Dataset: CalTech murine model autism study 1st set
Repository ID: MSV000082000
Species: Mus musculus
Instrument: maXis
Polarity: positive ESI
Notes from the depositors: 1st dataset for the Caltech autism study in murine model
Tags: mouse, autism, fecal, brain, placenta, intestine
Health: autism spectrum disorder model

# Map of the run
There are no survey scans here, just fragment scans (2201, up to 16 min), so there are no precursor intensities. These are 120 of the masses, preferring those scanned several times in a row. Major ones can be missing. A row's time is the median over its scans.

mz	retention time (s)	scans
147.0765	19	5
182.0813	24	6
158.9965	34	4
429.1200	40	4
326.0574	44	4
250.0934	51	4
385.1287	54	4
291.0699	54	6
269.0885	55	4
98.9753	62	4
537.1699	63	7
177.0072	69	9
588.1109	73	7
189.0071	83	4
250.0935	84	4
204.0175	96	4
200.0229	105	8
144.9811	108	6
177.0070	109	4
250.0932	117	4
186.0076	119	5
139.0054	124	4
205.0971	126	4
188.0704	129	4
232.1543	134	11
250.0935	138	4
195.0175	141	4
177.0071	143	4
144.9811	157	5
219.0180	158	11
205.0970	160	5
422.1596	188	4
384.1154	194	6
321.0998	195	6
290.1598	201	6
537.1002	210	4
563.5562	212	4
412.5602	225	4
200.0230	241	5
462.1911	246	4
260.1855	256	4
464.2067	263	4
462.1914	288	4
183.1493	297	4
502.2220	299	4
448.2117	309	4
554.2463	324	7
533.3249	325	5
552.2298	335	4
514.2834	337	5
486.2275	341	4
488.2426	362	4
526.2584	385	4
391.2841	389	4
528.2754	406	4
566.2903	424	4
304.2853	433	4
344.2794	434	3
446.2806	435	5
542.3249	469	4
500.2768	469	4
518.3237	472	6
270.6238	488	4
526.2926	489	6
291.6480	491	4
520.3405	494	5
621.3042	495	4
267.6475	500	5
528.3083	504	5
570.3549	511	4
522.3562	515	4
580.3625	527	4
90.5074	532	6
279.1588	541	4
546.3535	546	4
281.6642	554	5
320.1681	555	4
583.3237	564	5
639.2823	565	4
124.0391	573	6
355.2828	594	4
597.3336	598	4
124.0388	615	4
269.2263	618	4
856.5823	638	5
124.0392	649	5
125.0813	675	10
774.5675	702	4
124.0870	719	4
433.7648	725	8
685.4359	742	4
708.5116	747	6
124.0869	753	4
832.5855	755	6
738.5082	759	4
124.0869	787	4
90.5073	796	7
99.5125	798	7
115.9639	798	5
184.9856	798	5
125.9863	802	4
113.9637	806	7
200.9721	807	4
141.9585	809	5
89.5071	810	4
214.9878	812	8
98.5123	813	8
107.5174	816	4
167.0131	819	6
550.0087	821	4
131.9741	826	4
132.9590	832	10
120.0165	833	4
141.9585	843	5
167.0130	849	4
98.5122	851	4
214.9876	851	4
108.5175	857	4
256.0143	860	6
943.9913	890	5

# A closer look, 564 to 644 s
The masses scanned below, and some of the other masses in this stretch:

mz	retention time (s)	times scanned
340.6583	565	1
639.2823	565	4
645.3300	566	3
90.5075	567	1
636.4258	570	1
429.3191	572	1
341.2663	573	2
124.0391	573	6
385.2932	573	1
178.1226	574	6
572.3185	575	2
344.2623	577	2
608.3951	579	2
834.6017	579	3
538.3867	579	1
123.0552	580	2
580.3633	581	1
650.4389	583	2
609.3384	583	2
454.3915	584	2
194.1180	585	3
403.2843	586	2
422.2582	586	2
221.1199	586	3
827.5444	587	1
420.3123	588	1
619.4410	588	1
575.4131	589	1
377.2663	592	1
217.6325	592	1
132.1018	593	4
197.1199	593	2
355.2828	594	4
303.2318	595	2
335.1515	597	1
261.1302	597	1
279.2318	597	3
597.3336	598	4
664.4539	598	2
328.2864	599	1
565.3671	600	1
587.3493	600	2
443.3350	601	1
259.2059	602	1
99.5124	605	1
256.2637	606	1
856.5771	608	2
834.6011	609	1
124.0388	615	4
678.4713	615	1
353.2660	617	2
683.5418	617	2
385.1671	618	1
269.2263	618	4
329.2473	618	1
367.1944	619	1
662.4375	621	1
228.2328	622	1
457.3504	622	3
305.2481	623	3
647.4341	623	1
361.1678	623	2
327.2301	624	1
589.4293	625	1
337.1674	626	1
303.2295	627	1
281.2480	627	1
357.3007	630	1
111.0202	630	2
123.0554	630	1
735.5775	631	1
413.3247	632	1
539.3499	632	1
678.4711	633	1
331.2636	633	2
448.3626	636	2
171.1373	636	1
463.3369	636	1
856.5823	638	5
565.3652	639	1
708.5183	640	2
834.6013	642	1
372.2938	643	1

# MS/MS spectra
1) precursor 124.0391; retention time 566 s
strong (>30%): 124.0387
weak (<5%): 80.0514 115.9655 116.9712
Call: Composition C6H6NO2+; not identified further.

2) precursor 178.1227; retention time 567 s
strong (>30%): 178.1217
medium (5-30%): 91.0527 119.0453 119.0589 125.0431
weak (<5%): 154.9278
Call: Composition C11H16NO+; not identified further.

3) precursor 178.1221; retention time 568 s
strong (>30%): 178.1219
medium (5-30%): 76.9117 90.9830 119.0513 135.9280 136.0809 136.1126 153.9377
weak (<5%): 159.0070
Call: Best ion formula, uncertain: C11H16NO+.

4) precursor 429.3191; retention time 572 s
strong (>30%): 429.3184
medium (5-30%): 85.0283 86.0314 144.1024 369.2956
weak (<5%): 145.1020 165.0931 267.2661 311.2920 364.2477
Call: Best ion formula, uncertain: C24H45O6+. (p = 0.61).
Peak formulas, by exact mass: 85.0283 C4H5O2+; 267.2661 C18H35O+; 311.2920 C20H39O2+; 429.3184 precursor

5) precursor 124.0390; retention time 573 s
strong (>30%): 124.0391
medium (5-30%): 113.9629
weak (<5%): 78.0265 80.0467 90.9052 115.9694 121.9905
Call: Best ion formula, uncertain: C6H6NO2+.

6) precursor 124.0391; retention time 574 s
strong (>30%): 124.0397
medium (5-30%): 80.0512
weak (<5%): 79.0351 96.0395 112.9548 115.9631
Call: Composition C6H6NO2+; not identified further.

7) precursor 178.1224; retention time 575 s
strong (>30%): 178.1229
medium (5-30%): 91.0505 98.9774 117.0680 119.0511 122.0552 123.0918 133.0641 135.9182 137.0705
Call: Composition C11H16NO+; not identified further.

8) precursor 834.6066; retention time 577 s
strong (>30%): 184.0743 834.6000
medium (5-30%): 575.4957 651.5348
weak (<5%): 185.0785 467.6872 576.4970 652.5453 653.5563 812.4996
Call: Ion C48H85NO8P+, likely [M+H]+ of C48H84NO8P; structure open. A better scan would help confirm this. (p = 0.89)

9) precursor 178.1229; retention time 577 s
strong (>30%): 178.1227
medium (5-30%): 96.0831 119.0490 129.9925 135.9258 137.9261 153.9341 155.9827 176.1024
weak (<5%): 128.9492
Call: Best ion formula, uncertain: C11H16NO+.

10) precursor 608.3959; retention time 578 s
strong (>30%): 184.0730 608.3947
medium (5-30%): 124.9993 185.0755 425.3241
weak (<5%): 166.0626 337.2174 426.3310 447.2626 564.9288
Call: Tentatively the lipid PC 22:1;O (C30H58NO9P, [M+H]+). (p = 0.56).
Peak formulas, by exact mass: 124.9993 C2H6O4P+; 166.0626 C5H13NO3P+; 184.0730 C5H15NO4P+; 425.3241 C25H45O5+; 608.3947 precursor

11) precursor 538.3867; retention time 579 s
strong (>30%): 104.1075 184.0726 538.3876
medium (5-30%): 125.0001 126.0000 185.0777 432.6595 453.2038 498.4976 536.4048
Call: lysophosphatidylcholine; LPC 19:0; C27H56NO7P; [M+H]+.
Peak formulas, by exact mass: 104.1075 C5H14NO+; 125.0001 C2H6O4P+; 184.0726 C5H15NO4P+; 538.3876 precursor

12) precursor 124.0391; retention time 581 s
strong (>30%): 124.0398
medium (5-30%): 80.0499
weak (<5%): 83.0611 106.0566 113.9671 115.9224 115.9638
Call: Tentatively nicotinic acid, O=C(O)c1cccnc1 (C6H5NO2, [M+H]+).

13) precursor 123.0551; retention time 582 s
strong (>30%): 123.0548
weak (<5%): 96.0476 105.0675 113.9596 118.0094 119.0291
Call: Ion C6H7N2O+, likely [M+H]+ of C6H6N2O; structure open.

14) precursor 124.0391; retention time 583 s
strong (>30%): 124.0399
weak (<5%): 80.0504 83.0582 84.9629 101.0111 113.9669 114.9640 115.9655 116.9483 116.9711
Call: Best ion formula, uncertain: C6H6NO2+.

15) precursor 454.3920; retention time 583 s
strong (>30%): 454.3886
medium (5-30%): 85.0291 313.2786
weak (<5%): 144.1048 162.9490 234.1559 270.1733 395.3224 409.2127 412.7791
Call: Best ion formula, uncertain: C27H52NO4+. A better scan would help confirm this.

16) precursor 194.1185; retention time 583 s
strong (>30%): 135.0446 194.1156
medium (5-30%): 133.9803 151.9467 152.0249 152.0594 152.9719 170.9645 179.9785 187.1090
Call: Best ion formula, uncertain: C11H16NO2+. A better scan would help confirm this.

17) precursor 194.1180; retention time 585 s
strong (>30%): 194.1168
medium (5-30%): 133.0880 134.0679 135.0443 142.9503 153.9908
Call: Ion C11H16NO2+, likely [M+H]+ of C11H15NO2; structure open. (p = 0.89).
Peak formulas, by exact mass: 135.0443 C8H7O2+; 194.1168 precursor
Structure candidates for C11H15NO2 [M+H]+, most likely first: 0.14 1,3-Benzodioxolylbutanamine, CCC(N)Cc1ccc2c(c1)OCO2; 0.04 N-(1,3-benzodioxol-5-ylmethyl)propan-2-amine, CC(C)NCc1ccc2c(c1)OCO2; 0.03 4-(hydroxymethyl)-N-propylbenzamide, CCCNC(=O)c1ccc(CO)cc1; 0.79 not listed

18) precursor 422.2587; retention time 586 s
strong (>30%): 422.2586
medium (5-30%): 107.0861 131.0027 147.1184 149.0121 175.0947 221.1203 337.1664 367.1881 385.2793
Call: No annotation.

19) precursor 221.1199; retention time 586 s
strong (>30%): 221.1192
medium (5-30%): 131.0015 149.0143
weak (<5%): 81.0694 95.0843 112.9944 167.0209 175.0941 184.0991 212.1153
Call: No confident match or formula.

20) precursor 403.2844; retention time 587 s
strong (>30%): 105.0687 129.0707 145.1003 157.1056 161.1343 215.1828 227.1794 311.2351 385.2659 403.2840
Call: Best ion formula, uncertain: C25H39O4+. Much of the strong signal is not assigned to this ion.

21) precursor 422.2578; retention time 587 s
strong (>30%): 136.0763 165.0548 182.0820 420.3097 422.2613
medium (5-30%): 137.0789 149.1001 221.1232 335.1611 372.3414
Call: Not annotated.

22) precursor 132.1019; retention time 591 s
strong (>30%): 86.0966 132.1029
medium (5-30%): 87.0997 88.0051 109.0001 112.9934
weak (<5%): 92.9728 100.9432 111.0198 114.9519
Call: Tentatively Leucine, CC(C)CC(N)C(=O)O or a related isomer (C6H13NO2, [M+H]+). (p = 0.67). Class: Carboxylic acids and derivatives. A better scan would help confirm this.
Peak formulas, by exact mass: 86.0966 C5H12N+; 132.1029 precursor

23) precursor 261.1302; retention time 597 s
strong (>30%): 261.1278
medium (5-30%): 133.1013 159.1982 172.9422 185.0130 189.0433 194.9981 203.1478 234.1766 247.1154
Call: Best ion formula, uncertain: C16H21OS+. Possibly formed in the source.

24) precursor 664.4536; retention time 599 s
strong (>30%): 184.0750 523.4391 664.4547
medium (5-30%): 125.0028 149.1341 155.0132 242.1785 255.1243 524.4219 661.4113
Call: Best ion formula, uncertain: C34H67NO9P+.

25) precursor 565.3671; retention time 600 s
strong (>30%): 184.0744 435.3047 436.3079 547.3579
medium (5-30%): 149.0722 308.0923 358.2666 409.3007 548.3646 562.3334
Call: Precursor loses H2O to 547.3579. Formula candidates: C31H53N2O5S+ 0.22.

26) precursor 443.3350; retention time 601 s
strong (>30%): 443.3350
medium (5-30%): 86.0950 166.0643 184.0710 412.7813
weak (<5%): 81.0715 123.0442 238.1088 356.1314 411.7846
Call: Unknown.

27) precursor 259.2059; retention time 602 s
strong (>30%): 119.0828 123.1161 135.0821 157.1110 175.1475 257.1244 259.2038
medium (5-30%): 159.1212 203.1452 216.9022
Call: Best ion formula, uncertain: C18H27O+. Much of the strong signal is not assigned to this ion.

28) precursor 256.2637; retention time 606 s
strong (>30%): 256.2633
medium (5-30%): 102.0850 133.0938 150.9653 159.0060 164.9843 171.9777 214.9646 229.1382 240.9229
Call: Best ion formula, uncertain: C16H34NO+. A better scan would help confirm this.

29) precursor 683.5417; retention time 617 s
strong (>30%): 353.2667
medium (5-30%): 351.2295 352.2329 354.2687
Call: Composition C38H76NaO8+; not identified further. (p = 0.95)

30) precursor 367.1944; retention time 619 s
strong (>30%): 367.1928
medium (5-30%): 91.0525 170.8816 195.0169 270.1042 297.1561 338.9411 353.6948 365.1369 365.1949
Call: No annotation.

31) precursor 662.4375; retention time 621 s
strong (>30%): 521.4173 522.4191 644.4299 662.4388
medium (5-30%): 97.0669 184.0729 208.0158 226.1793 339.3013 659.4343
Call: Precursor loses C2H8NO4P to 521.4173. Formula candidates: C41H60NO6+ 0.38; C39H61NNaO6+ 0.09.

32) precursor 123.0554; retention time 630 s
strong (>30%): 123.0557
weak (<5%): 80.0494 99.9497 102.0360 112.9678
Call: Best ion formula, uncertain: C6H7N2O+.

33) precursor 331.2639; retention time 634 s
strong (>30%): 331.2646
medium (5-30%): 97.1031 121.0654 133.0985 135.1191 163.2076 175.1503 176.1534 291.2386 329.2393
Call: Composition C22H35O2+; not identified further. A better scan would help confirm this. Much of the strong signal is not assigned to this ion.

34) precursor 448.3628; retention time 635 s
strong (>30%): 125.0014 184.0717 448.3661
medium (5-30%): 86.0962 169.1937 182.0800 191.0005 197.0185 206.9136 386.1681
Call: No confident match or formula.

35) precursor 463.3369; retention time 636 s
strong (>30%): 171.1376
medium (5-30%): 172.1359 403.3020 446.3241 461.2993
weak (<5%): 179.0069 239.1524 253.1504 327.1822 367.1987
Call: Formula candidates: C23H47N2O7+ 0.10.

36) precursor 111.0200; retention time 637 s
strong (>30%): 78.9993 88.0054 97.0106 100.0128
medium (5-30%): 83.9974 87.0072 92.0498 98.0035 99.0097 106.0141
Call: No confident match or formula.

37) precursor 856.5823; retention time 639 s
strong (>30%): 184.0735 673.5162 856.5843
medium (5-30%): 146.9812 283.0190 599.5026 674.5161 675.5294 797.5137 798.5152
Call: Best ion formula, uncertain: C48H84NNaO8P+. (p = 0.75).
Peak formulas, by exact mass: 146.9812 C2H5NaO4P+; 798.5152 C45H76NaO8P+•; 856.5843 precursor

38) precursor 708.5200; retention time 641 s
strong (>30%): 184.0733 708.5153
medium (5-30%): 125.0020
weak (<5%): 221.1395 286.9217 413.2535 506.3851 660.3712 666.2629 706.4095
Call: Best ion formula, uncertain: C37H75NO9P+. (p = 0.58).
Peak formulas, by exact mass: 184.0733 C5H15NO4P+; 708.5153 precursor
Structure candidates for C37H75NO9P [M]+, most likely first: 0.21 CCCCCCCCCCCCCCCC(=O)OCC(COP(=O)(O)OCC[N+](C)(C)C)OC(=O)CCCCCCCCCCCOC; 0.79 not listed

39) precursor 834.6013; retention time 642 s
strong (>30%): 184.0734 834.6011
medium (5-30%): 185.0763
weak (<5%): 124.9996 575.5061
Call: phosphatidylcholine; PC 40:6; C48H84NO8P; [M+H]+. Only the total of carbons and double bonds is known.
Peak formulas, by exact mass: 184.0734 C5H15NO4P+; 834.6011 precursor

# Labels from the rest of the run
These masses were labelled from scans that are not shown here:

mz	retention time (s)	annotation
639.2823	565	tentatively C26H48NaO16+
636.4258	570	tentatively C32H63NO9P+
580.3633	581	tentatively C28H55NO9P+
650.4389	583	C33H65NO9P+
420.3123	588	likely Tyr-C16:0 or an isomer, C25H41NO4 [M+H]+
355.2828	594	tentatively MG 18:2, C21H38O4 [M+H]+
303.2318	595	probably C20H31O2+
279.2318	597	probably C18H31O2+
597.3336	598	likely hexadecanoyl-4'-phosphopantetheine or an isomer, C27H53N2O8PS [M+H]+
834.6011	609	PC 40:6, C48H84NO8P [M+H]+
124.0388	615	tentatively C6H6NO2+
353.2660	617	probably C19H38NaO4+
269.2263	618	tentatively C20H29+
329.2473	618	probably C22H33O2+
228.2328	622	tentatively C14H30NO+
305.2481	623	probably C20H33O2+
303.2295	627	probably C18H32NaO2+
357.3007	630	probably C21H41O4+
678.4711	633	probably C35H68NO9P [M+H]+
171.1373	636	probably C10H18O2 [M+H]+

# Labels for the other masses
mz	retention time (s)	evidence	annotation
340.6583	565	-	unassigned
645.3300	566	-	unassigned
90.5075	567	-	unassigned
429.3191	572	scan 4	tentatively C24H45O6+
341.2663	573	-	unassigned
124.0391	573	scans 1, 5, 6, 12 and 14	tentatively nicotinic acid, C6H5NO2 [M+H]+
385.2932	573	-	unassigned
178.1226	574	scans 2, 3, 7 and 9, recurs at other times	probably C11H16NO+ (perhaps background, or a peak's tail)
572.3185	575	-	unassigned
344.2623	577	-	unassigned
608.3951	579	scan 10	tentatively PC 22:1;O, C30H58NO9P [M+H]+
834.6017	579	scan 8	probably C48H84NO8P [M+H]+
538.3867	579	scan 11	LPC 19:0, C27H56NO7P [M+H]+
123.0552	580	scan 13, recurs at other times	probably C6H6N2O [M+H]+ (perhaps background, or a peak's tail)
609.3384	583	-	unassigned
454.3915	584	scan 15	tentatively C27H52NO4+
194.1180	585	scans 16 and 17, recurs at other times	probably C11H15NO2 [M+H]+ (perhaps background, or a peak's tail)
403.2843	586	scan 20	tentatively C25H39O4+ (the spectrum may be mixed)
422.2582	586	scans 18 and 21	unassigned
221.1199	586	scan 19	unassigned
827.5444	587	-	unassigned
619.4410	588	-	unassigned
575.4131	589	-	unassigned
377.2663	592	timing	probably [M+Na]+ of the molecule that gives 355.2828 (tentatively MG 18:2)
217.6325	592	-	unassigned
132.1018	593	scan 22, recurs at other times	tentatively Leucine or an isomer, C6H13NO2 [M+H]+ (perhaps background, or a peak's tail)
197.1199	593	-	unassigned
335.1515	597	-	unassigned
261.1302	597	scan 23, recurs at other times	tentatively C16H21OS+ (perhaps background, or a peak's tail)
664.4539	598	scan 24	tentatively C34H67NO9P+
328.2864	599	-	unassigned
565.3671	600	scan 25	unassigned
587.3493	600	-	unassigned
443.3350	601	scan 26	unassigned
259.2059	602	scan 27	tentatively C18H27O+ (the spectrum may be mixed)
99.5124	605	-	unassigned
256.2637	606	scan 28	tentatively C16H34NO+
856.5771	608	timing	probably [M+Na]+ of the molecule that gives 834.6011 (PC 40:6)
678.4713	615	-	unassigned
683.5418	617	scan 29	C38H76NaO8+
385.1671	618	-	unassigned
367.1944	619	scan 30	unassigned
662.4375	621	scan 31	unassigned
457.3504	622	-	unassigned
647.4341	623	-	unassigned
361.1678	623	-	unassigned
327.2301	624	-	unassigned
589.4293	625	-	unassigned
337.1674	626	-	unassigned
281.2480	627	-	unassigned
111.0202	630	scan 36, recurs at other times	unassigned (perhaps background, or a peak's tail)
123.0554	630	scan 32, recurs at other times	tentatively C6H7N2O+ (perhaps background, or a peak's tail)
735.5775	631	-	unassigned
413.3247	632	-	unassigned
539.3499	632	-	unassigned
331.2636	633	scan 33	probably C22H35O2+ (the spectrum may be mixed)
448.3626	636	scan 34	unassigned
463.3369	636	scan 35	unassigned
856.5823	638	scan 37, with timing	probably [M+Na]+ of the molecule that gives 834.6013 (PC 40:6)
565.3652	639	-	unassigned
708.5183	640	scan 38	tentatively C37H75NO9P+
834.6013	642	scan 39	PC 40:6, C48H84NO8P [M+H]+
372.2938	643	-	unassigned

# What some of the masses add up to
- At 594 s, 2 masses probably come from one molecule, tentatively MG 18:2 (C21H38O4): 355.2828 [M+H]+ and 377.2663 [M+Na]+.
- At 609 s, 2 masses probably come from one molecule, PC 40:6 (C48H84NO8P): 834.6011 [M+H]+ and 856.5771 [M+Na]+.
- At 642 s, 2 masses probably come from one molecule, PC 40:6 (C48H84NO8P): 834.6013 [M+H]+ and 856.5823 [M+Na]+.